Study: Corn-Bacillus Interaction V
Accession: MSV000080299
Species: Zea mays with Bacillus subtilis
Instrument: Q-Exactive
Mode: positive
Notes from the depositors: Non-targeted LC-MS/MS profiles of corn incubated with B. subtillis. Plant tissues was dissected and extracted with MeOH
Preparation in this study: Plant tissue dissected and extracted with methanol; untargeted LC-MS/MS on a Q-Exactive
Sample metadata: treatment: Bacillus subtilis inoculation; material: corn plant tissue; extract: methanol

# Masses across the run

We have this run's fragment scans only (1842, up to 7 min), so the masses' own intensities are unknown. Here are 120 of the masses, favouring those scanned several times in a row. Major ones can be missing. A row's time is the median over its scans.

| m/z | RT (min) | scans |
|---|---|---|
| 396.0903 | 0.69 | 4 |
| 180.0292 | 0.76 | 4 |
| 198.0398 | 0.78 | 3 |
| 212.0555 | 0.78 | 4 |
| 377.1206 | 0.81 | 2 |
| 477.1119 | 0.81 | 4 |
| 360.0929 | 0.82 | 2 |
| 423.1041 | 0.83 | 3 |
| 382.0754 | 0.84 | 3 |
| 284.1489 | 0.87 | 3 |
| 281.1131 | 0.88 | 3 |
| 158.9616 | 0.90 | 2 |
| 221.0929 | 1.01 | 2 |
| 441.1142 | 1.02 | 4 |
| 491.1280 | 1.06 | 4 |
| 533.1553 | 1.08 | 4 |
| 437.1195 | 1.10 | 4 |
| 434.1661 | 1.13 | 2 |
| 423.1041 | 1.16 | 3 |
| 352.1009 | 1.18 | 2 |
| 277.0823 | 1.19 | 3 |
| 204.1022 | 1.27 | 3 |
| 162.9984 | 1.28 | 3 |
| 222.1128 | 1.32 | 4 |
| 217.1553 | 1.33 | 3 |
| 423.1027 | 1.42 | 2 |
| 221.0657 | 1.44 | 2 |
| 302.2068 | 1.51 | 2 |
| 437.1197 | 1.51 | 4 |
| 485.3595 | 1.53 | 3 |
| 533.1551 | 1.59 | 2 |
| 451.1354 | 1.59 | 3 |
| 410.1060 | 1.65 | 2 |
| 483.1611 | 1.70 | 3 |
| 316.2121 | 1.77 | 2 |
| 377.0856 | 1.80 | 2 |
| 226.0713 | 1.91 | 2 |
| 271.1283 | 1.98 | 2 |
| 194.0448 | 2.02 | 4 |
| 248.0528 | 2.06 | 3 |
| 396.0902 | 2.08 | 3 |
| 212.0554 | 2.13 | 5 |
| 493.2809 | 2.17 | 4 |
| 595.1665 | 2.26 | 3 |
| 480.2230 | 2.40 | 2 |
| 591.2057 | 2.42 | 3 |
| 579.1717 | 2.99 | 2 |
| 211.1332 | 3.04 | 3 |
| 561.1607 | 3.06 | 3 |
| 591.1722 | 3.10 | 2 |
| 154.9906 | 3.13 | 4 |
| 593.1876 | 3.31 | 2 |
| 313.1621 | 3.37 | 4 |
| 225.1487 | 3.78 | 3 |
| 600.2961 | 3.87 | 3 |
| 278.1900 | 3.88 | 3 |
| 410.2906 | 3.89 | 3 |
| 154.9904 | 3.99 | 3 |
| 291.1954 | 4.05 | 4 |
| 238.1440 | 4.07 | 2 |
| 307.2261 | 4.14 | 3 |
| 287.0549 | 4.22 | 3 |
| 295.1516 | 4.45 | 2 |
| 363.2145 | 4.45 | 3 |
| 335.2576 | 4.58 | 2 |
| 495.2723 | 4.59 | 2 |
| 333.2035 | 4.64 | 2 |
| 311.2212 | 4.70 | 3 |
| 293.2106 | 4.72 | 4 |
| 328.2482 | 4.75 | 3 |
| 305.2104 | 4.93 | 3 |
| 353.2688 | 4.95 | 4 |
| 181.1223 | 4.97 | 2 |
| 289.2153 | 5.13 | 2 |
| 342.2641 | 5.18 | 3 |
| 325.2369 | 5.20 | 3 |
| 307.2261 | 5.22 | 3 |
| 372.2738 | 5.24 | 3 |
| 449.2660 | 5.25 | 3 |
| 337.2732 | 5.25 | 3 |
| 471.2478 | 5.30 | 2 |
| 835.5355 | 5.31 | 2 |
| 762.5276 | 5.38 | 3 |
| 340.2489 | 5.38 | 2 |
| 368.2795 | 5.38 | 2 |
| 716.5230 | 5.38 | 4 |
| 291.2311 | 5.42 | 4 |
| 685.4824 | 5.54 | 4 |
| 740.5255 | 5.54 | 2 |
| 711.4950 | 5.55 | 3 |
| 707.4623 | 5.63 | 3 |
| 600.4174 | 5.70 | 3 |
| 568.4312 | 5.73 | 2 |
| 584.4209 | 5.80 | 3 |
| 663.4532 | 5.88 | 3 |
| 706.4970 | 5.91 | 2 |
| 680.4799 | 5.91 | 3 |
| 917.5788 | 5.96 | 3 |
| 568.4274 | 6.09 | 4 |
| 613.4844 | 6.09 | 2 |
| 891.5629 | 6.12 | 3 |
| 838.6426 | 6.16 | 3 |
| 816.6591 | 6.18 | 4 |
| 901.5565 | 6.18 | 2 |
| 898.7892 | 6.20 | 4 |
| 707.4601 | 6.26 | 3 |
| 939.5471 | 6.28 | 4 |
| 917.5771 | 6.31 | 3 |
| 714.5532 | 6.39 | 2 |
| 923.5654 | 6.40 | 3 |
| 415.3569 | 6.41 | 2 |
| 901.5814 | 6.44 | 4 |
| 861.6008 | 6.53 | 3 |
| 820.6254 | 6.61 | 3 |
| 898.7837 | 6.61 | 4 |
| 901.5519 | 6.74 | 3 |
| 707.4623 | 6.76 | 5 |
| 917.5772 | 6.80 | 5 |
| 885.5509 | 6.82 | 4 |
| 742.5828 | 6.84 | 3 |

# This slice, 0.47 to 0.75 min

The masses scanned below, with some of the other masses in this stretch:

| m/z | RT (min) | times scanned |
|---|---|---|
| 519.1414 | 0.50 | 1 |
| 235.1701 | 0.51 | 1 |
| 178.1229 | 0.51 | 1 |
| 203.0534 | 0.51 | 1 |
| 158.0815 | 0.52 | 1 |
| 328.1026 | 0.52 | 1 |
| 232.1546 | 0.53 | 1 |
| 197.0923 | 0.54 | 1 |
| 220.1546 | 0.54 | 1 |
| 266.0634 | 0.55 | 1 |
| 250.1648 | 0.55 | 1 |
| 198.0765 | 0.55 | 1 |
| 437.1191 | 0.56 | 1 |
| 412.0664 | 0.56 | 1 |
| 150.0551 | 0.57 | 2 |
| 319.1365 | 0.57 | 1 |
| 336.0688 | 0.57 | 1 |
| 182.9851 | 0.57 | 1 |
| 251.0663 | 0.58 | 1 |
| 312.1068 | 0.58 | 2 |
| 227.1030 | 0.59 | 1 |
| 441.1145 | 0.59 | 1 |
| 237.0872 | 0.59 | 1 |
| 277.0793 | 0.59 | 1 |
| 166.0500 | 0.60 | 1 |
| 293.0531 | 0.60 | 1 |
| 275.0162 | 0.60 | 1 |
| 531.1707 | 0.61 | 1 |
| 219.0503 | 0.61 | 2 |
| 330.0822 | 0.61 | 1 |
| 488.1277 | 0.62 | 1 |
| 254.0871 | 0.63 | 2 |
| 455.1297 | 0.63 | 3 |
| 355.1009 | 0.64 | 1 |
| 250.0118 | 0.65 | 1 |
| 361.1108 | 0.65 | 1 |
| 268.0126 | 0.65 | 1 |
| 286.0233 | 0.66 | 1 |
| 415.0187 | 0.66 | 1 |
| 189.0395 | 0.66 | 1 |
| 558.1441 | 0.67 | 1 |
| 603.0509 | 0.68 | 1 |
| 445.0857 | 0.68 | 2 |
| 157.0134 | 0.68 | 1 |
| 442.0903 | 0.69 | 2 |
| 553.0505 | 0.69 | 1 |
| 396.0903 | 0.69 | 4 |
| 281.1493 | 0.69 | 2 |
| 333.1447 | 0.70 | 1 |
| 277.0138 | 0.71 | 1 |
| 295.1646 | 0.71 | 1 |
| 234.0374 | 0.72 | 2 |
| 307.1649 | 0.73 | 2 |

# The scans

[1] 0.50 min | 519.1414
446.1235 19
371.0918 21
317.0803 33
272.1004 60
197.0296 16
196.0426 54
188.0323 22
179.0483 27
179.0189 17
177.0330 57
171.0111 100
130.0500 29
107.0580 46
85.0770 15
C19H27N4O11S+; most likely C19H26N4O11S as [M+H]+. No structure assigned. A better scan would help confirm this. Confidence 0.72.
Annotated peaks:
  m/z 446.1235 C17H24N3O9S+ loss of C2H3NO2
  m/z 371.0918 C15H19N2O7S+ loss of C4H8N2O4
  m/z 317.0803 C12H17N2O6S+
  m/z 272.1004 C11H16N2O6+•
  m/z 196.0426 C9H10NO2S+
  m/z 171.0111 C7H7O3S+
  m/z 130.0500 C5H8NO3+
  m/z 85.0770 C4H9N2+

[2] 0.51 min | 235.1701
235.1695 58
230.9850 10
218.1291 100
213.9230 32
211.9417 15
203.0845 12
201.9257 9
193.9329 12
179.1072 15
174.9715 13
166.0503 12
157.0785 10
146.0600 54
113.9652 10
Tentative composition C15H23O2+. A better scan would help confirm this.

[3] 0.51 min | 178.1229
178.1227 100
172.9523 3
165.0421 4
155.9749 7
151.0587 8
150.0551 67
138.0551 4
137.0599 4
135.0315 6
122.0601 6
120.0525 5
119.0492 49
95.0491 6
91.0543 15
Composition C11H16NO+; not identified further.

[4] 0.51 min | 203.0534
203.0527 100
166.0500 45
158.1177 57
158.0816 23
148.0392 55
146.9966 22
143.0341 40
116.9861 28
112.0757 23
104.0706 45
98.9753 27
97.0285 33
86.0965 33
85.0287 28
Fragments with one fitting formula: 85.0287 C4H5O2+. No confident formula. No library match.

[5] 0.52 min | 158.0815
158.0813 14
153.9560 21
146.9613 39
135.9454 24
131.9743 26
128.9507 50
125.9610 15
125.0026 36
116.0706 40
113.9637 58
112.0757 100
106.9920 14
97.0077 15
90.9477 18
C7H12NO3+; most likely C7H11NO3 as [M+H]+. No structure assigned. Much of the strong signal is not assigned to this ion.

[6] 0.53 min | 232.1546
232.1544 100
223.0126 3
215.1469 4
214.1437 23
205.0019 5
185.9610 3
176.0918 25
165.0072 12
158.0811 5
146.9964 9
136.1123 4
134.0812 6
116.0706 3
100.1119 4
Composition C11H22NO4+; not identified further. A better scan would help confirm this. Confidence 0.93.
Annotated peaks:
  m/z 232.1544 C11H22NO4+ precursor
  m/z 214.1437 C11H20NO3+ loss of H2O
  m/z 176.0918 C7H14NO4+ loss of C4H8
  m/z 158.0811 C7H12NO3+ loss of C4H10O
  m/z 136.1123 C9H14N+
  m/z 134.0812 C5H12NO3+ loss of C6H10O
  m/z 116.0706 C5H10NO2+ loss of C6H12O2
  m/z 100.1119 C6H14N+ loss of C5H8O4

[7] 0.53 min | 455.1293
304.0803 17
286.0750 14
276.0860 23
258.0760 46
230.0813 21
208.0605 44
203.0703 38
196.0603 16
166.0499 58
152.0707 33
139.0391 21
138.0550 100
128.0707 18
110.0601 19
Tentative formulas, best first: C19H23N2O11+ 0.23. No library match.

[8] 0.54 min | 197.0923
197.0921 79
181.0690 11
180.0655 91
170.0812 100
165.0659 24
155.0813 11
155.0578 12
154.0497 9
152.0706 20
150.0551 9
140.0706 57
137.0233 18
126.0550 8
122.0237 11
C9H13N2O3+; most likely C9H12N2O3 as [M+H]+. No structure assigned. Confidence 0.82.
Annotated peaks:
  m/z 197.0921 C9H13N2O3+ precursor
  m/z 180.0655 C9H10NO3+ loss of NH3
  m/z 170.0812 C8H12NO3+ loss of HCN
  m/z 165.0659 C8H9N2O2+ loss of CH4O
  m/z 155.0813 C7H11N2O2+ loss of C2H2O
  m/z 155.0578 C7H9NO3+•
  m/z 154.0497 C7H8NO3+ loss of C2H5N
  m/z 152.0706 C8H10NO2+ loss of CH3NO
  m/z 150.0551 C8H8NO2+ loss of CH5NO
  m/z 140.0706 C7H10NO2+ loss of C2H3NO
  m/z 137.0233 C7H5O3+ loss of C2H8N2
  m/z 126.0550 C6H8NO2+ loss of C3H5NO
  m/z 122.0237 C6H4NO2+ loss of C3H9NO

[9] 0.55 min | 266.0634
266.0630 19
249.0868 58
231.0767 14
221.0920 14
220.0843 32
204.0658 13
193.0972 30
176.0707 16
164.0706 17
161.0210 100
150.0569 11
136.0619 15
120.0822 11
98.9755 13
Tentative composition C10H13NNaO6+. Much of the strong signal is not assigned to this ion.

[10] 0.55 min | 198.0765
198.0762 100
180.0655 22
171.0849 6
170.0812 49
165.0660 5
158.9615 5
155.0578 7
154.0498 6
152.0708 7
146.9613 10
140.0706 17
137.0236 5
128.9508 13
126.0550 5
Tentative composition C9H12NO4+. The call may need more than this one scan. Confidence 0.71.
Ranked candidates for C9H11NO4 [M+H]+:
  2-hydroxy-N-(2-hydroxy-4-methoxyphenyl)acetamide, COc1ccc(NC(=O)CO)c(O)c1 0.11
  other 0.89
Annotated peaks:
  m/z 198.0762 C9H12NO4+ precursor
  m/z 180.0655 C9H10NO3+ loss of H2O
  m/z 170.0812 C8H12NO3+ loss of CO
  m/z 155.0578 C7H9NO3+•
  m/z 154.0498 C7H8NO3+ loss of C2H4O
  m/z 152.0708 C8H10NO2+ loss of CH2O2
  m/z 140.0706 C7H10NO2+ loss of C2H2O2
  m/z 137.0236 C7H5O3+ loss of C2H7NO
  m/z 126.0550 C6H8NO2+ loss of C3H4O2

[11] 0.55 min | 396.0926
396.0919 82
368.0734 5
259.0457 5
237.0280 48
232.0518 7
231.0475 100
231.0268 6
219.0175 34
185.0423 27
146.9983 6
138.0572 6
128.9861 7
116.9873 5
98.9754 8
Likely DIMBOA + O-Hex, COc1ccc2c(c1)OC(OC1OC(CO)C(O)C(O)C1O)C(=O)N2O or a close isomer (C15H19NO10, [M+Na]+). A better scan would help confirm this. Confidence 0.74.
Annotated peaks:
  m/z 396.0919 C15H19NNaO10+ precursor
  m/z 259.0457 C10H11O8+ loss of C5H8NNaO2
  m/z 237.0280 C10H7NO6+•
  m/z 231.0475 C7H12NaO7+ loss of C8H7NO3
  m/z 231.0268 C10H8NaO5+ loss of C5H11NO5
  m/z 185.0423 C6H10NaO5+

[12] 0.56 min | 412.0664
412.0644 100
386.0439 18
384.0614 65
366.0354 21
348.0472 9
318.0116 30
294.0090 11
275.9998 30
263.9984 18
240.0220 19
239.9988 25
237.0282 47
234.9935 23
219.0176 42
No confident formula. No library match.

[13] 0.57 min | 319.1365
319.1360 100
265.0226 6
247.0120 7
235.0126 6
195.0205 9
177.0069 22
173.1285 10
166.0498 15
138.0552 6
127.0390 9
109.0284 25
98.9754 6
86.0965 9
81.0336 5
Fragments with one fitting formula: 86.0965 C5H12N+. Commonly read as 86.0965 (leucine or isoleucine immonium), though other structures fit. No confident formula. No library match.

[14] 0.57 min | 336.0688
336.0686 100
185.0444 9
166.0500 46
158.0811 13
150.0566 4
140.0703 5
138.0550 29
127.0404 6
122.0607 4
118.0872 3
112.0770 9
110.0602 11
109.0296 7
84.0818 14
Tentative composition C13H15NNaO8+. Another ion of the same compound would help confirm this. Confidence 0.54.
Annotated peaks:
  m/z 336.0686 C13H15NNaO8+ precursor
  m/z 185.0444 C8H9O5+ loss of C5H6NNaO3
  m/z 166.0500 C8H8NO3+ loss of C5H7NaO5
  m/z 158.0811 C7H12NO3+ loss of C6H3NaO5
  m/z 140.0703 C7H10NO2+ loss of C6H5NaO6
  m/z 138.0550 C7H8NO2+ loss of C6H7NaO6
  m/z 122.0607 C7H8NO+
  m/z 118.0872 C5H12NO2+
  m/z 110.0602 C6H8NO+
  m/z 84.0818 C5H10N+

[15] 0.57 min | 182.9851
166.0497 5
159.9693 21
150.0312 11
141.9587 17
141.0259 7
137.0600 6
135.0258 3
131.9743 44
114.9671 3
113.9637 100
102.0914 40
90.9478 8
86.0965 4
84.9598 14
Reads as inorganic or metal-containing ion. Confidence 0.80.

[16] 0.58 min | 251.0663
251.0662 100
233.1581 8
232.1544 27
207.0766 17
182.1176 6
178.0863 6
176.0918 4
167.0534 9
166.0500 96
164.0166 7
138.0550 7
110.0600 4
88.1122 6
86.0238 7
Precursor loses CO2 to 207.0766. Fragments with one fitting formula: 86.0238 C3H4NO2+. Tentative formulas, best first: C11H11N2O5+ 0.20. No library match.

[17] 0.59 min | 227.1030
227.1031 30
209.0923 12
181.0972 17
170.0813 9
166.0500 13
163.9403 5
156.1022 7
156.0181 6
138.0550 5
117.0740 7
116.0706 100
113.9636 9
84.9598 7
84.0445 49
[M+H]+ of C10H14N2O4; a weak lead is PyroGlu-Pro, O=C1CCC(C(=O)N2CCCC2C(=O)O)N1 or something close to it. Confidence 0.60. Likely class: Carboxylic acids and derivatives.
Ranked candidates for C10H14N2O4 [M+H]+:
  PyroGlu-Pro, O=C1CCC(C(=O)N2CCCC2C(=O)O)N1 0.20
  CC1=NC(C(=O)N2CCCC2C(=O)O)CO1 0.05
  other 0.75
Annotated peaks:
  m/z 227.1031 C10H15N2O4+ precursor
  m/z 209.0923 C10H13N2O3+ loss of H2O
  m/z 181.0972 C9H13N2O2+ loss of CH2O2
  m/z 170.0813 C8H12NO3+ loss of C2H3NO
  m/z 166.0500 C8H8NO3+ loss of C2H7NO
  m/z 156.1022 C8H14NO2+ loss of C2HNO2
  m/z 138.0550 C7H8NO2+ loss of C3H7NO2
  m/z 116.0706 C5H10NO2+ loss of C5H5NO2
  m/z 84.0445 C4H6NO+ loss of C6H9NO3

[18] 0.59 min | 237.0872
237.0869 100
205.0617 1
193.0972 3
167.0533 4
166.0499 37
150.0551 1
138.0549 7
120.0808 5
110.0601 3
C11H13N2O4+; most likely C11H12N2O4 as [M+H]+. No structure assigned. Confidence 0.86.
Annotated peaks:
  m/z 237.0869 C11H13N2O4+ precursor
  m/z 193.0972 C10H13N2O2+ loss of CO2
  m/z 166.0499 C8H8NO3+ loss of C3H5NO
  m/z 138.0549 C7H8NO2+ loss of C4H5NO2
  m/z 120.0808 C8H10N+ loss of C3H3NO4
  m/z 110.0601 C6H8NO+ loss of C5H5NO3

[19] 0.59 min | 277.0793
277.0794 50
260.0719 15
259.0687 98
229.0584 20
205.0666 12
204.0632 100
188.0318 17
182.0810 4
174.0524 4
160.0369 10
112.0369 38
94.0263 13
Precursor loses H2O to 259.0687. Tentative formulas, best first: C11H12F3N2O3+ 0.13. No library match.

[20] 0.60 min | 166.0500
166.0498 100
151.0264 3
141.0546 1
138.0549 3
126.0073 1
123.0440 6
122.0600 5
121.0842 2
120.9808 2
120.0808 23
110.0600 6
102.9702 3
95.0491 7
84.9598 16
Tentative composition C8H8NO3+. A better scan would help confirm this.

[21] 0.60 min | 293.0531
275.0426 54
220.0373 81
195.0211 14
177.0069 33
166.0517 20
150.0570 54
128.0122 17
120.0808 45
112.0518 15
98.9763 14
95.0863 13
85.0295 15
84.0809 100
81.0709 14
Precursor loses H2O to 275.0426. Fragments with one fitting formula: 84.0809 C5H10N+, 81.0709 C6H9+. Commonly read as 84.0809 (lysine or pipecolate immonium), though other structures fit. No confident formula. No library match.

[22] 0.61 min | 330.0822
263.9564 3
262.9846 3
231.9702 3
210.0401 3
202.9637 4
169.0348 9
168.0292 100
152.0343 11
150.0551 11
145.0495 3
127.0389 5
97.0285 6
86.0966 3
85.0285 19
C13H16NO9+; most likely C13H15NO9 as [M+H]+. No structure assigned. Confidence 0.82.
Annotated peaks:
  m/z 168.0292 C7H6NO4+ loss of C6H10O5
  m/z 152.0343 C7H6NO3+ loss of C6H10O6
  m/z 150.0551 C8H8NO2+ loss of C5H8O7
  m/z 127.0389 C6H7O3+
  m/z 97.0285 C5H5O2+
  m/z 85.0285 C4H5O2+

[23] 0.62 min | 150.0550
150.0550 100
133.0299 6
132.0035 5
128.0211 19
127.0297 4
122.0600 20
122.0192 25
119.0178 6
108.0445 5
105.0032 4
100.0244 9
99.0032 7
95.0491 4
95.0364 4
C8H8NO2+; most likely C8H7NO2 as [M+H]+. No structure assigned.

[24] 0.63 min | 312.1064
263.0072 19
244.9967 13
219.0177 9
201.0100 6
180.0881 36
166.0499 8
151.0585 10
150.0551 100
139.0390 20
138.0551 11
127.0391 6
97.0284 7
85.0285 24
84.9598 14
Tentative composition C14H18NO7+. Confidence 0.72.
Annotated peaks:
  m/z 166.0499 C8H8NO3+ loss of C6H10O4
  m/z 150.0551 C8H8NO2+ loss of C6H10O5
  m/z 139.0390 C7H7O3+ loss of C7H11NO4
  m/z 138.0551 C7H8NO2+ loss of C7H10O5
  m/z 127.0391 C6H7O3+ loss of C8H11NO4
  m/z 97.0284 C5H5O2+
  m/z 85.0285 C4H5O2+

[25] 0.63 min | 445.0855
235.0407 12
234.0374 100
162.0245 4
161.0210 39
Tentative composition C18H18N2NaO10+. Confidence 0.89.
Annotated peaks:
  m/z 234.0374 C9H9NNaO5+
  m/z 161.0210 C7H6NaO3+

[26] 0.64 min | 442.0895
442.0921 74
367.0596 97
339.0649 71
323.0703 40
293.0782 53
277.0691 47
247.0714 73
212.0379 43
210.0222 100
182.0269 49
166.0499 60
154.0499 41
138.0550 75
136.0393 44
Tentative formulas, best first: C17H20N3O9S+ 0.09. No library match.

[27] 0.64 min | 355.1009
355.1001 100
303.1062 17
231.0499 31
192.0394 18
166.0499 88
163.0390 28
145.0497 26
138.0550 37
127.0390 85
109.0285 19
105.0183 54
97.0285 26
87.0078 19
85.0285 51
C14H20NaO9+; most likely C14H20O9 as [M+Na]+. No structure assigned. Confidence 0.88.
Ranked candidates for C14H20O9 [M+Na]+:
  Koaburaside, COc1cc(OC2OC(CO)C(O)C(O)C2O)cc(OC)c1O 0.07
  Leonuriside A, COc1cc(O)cc(OC)c1OC1OC(CO)C(O)C(O)C1O 0.04
  other 0.89
Annotated peaks:
  m/z 355.1001 C14H20NaO9+ precursor
  m/z 231.0499 C9H11O7+ loss of C5H9NaO2
  m/z 192.0394 C8H9NaO4+•
  m/z 163.0390 C9H7O3+
  m/z 145.0497 C6H9O4+
  m/z 127.0390 C6H7O3+
  m/z 109.0285 C6H5O2+
  m/z 105.0183 C3H5O4+
  m/z 97.0285 C5H5O2+
  m/z 87.0078 C3H3O3+
  m/z 85.0285 C4H5O2+

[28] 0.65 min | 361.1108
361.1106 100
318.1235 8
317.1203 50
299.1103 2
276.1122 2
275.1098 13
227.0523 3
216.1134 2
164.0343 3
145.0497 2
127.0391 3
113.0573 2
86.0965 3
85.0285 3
C13H22NaO10+; most likely C13H22O10 as [M+Na]+. No structure assigned. Confidence 0.97.
Annotated peaks:
  m/z 361.1106 C13H22NaO10+ precursor
  m/z 317.1203 C12H22NaO8+ loss of CO2
  m/z 299.1103 C12H20NaO7+ loss of CH2O3
  m/z 275.1098 C10H20NaO7+ loss of C3H2O3
  m/z 227.0523 C8H12NaO6+ loss of C5H10O4
  m/z 145.0497 C6H9O4+
  m/z 127.0391 C6H7O3+
  m/z 85.0285 C4H5O2+

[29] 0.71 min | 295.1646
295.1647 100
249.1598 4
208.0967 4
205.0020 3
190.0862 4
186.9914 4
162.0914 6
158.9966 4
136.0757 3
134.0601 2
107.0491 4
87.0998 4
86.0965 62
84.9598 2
Tentative composition C15H23N2O4+. Confidence 0.64.
Ranked candidates for C15H22N2O4 [M+H]+:
  H-Leu-Tyr-OH, CC(C)CC(N)C(=O)NC(Cc1ccc(O)cc1)C(=O)O 0.15
  Ile-Tyr, CCC(C)C(N)C(=O)NC(Cc1ccc(O)cc1)C(=O)O 0.05
  other 0.80
Annotated peaks:
  m/z 295.1647 C15H23N2O4+ precursor
  m/z 249.1598 C14H21N2O2+ loss of CH2O2
  m/z 208.0967 C11H14NO3+ loss of C4H9NO
  m/z 190.0862 C11H12NO2+ loss of C4H11NO2
  m/z 162.0914 C10H12NO+ loss of C5H11NO3
  m/z 136.0757 C8H10NO+ loss of C7H13NO3
  m/z 107.0491 C7H7O+ loss of C8H16N2O3
  m/z 86.0965 C5H12N+

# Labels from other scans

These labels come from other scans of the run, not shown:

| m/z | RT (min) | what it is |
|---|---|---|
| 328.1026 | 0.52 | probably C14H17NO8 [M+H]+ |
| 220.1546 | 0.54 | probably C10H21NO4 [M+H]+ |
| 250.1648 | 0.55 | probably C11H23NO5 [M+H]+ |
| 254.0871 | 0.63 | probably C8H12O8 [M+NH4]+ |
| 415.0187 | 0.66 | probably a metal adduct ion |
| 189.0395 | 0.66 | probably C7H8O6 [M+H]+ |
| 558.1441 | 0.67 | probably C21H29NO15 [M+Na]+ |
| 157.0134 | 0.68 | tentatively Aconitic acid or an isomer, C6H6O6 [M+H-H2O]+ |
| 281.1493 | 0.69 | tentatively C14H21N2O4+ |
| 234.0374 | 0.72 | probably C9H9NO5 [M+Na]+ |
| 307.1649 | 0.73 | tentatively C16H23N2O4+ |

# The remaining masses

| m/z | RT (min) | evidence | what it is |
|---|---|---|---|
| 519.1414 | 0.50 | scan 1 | probably C19H26N4O11S [M+H]+ |
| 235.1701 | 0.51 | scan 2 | tentatively C15H23O2+ |
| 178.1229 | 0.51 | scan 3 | probably C11H16NO+ |
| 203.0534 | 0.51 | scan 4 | no label |
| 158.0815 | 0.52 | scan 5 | probably C7H11NO3 [M+H]+ (the spectrum may be mixed) |
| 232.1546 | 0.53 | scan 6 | probably C11H22NO4+ |
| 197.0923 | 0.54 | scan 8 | probably C9H12N2O3 [M+H]+ |
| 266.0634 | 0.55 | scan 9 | tentatively C10H13NNaO6+ (the spectrum may be mixed) |
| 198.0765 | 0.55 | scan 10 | tentatively C9H12NO4+ |
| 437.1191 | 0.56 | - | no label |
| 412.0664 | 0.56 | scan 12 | no label |
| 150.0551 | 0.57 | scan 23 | probably C8H7NO2 [M+H]+ |
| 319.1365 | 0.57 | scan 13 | no label |
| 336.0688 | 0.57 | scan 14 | tentatively C13H15NNaO8+ |
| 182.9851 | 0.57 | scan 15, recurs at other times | probably an inorganic or metal-containing ion (perhaps background, or a peak's tail) |
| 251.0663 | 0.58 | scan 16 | no label |
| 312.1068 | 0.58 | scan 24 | tentatively C14H18NO7+ |
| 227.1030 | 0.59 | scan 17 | tentatively PyroGlu-Pro or an isomer, C10H14N2O4 [M+H]+ |
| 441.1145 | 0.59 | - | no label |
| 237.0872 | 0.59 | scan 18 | probably C11H12N2O4 [M+H]+ |
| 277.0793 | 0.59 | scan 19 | no label |
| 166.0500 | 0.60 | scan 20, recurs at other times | tentatively C8H8NO3+ (perhaps background, or a peak's tail) |
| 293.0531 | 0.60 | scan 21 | no label |
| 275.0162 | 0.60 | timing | probably [M+K]+ of the molecule that gives 254.0871 (C8H12O8) |
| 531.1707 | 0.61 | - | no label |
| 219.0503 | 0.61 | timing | probably [M+H-H2O]+ of the molecule that gives 254.0871 (C8H12O8) |
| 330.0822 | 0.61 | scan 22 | probably C13H15NO9 [M+H]+ |
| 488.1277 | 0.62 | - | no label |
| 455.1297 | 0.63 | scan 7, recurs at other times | no label (perhaps background, or a peak's tail) |
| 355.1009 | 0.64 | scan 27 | probably C14H20O9 [M+Na]+ |
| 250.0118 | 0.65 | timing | probably [M+K]+ of the molecule that gives 234.0374 (C9H9NO5) |
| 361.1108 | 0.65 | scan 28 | probably C13H22O10 [M+Na]+ |
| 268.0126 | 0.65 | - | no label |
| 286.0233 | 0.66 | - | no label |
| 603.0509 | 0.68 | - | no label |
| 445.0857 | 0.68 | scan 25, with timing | probably [2M+Na]+ of the molecule that gives 234.0374 (C9H9NO5) |
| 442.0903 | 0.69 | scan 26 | no label |
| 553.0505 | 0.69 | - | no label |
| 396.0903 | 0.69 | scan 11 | likely DIMBOA + O-Hex or an isomer, C15H19NO10 [M+Na]+ |
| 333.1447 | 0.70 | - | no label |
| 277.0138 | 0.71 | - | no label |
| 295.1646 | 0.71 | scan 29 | tentatively C15H23N2O4+ |

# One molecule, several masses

- At 0.63 min, 3 masses probably come from one molecule, C8H12O8: 254.0871 [M+NH4]+, 275.0162 [M+K]+ and 219.0503 [M+H-H2O]+.
- At 0.72 min, 3 masses probably come from one molecule, C9H9NO5: 234.0374 [M+Na]+, 250.0118 [M+K]+ and 445.0857 [2M+Na]+.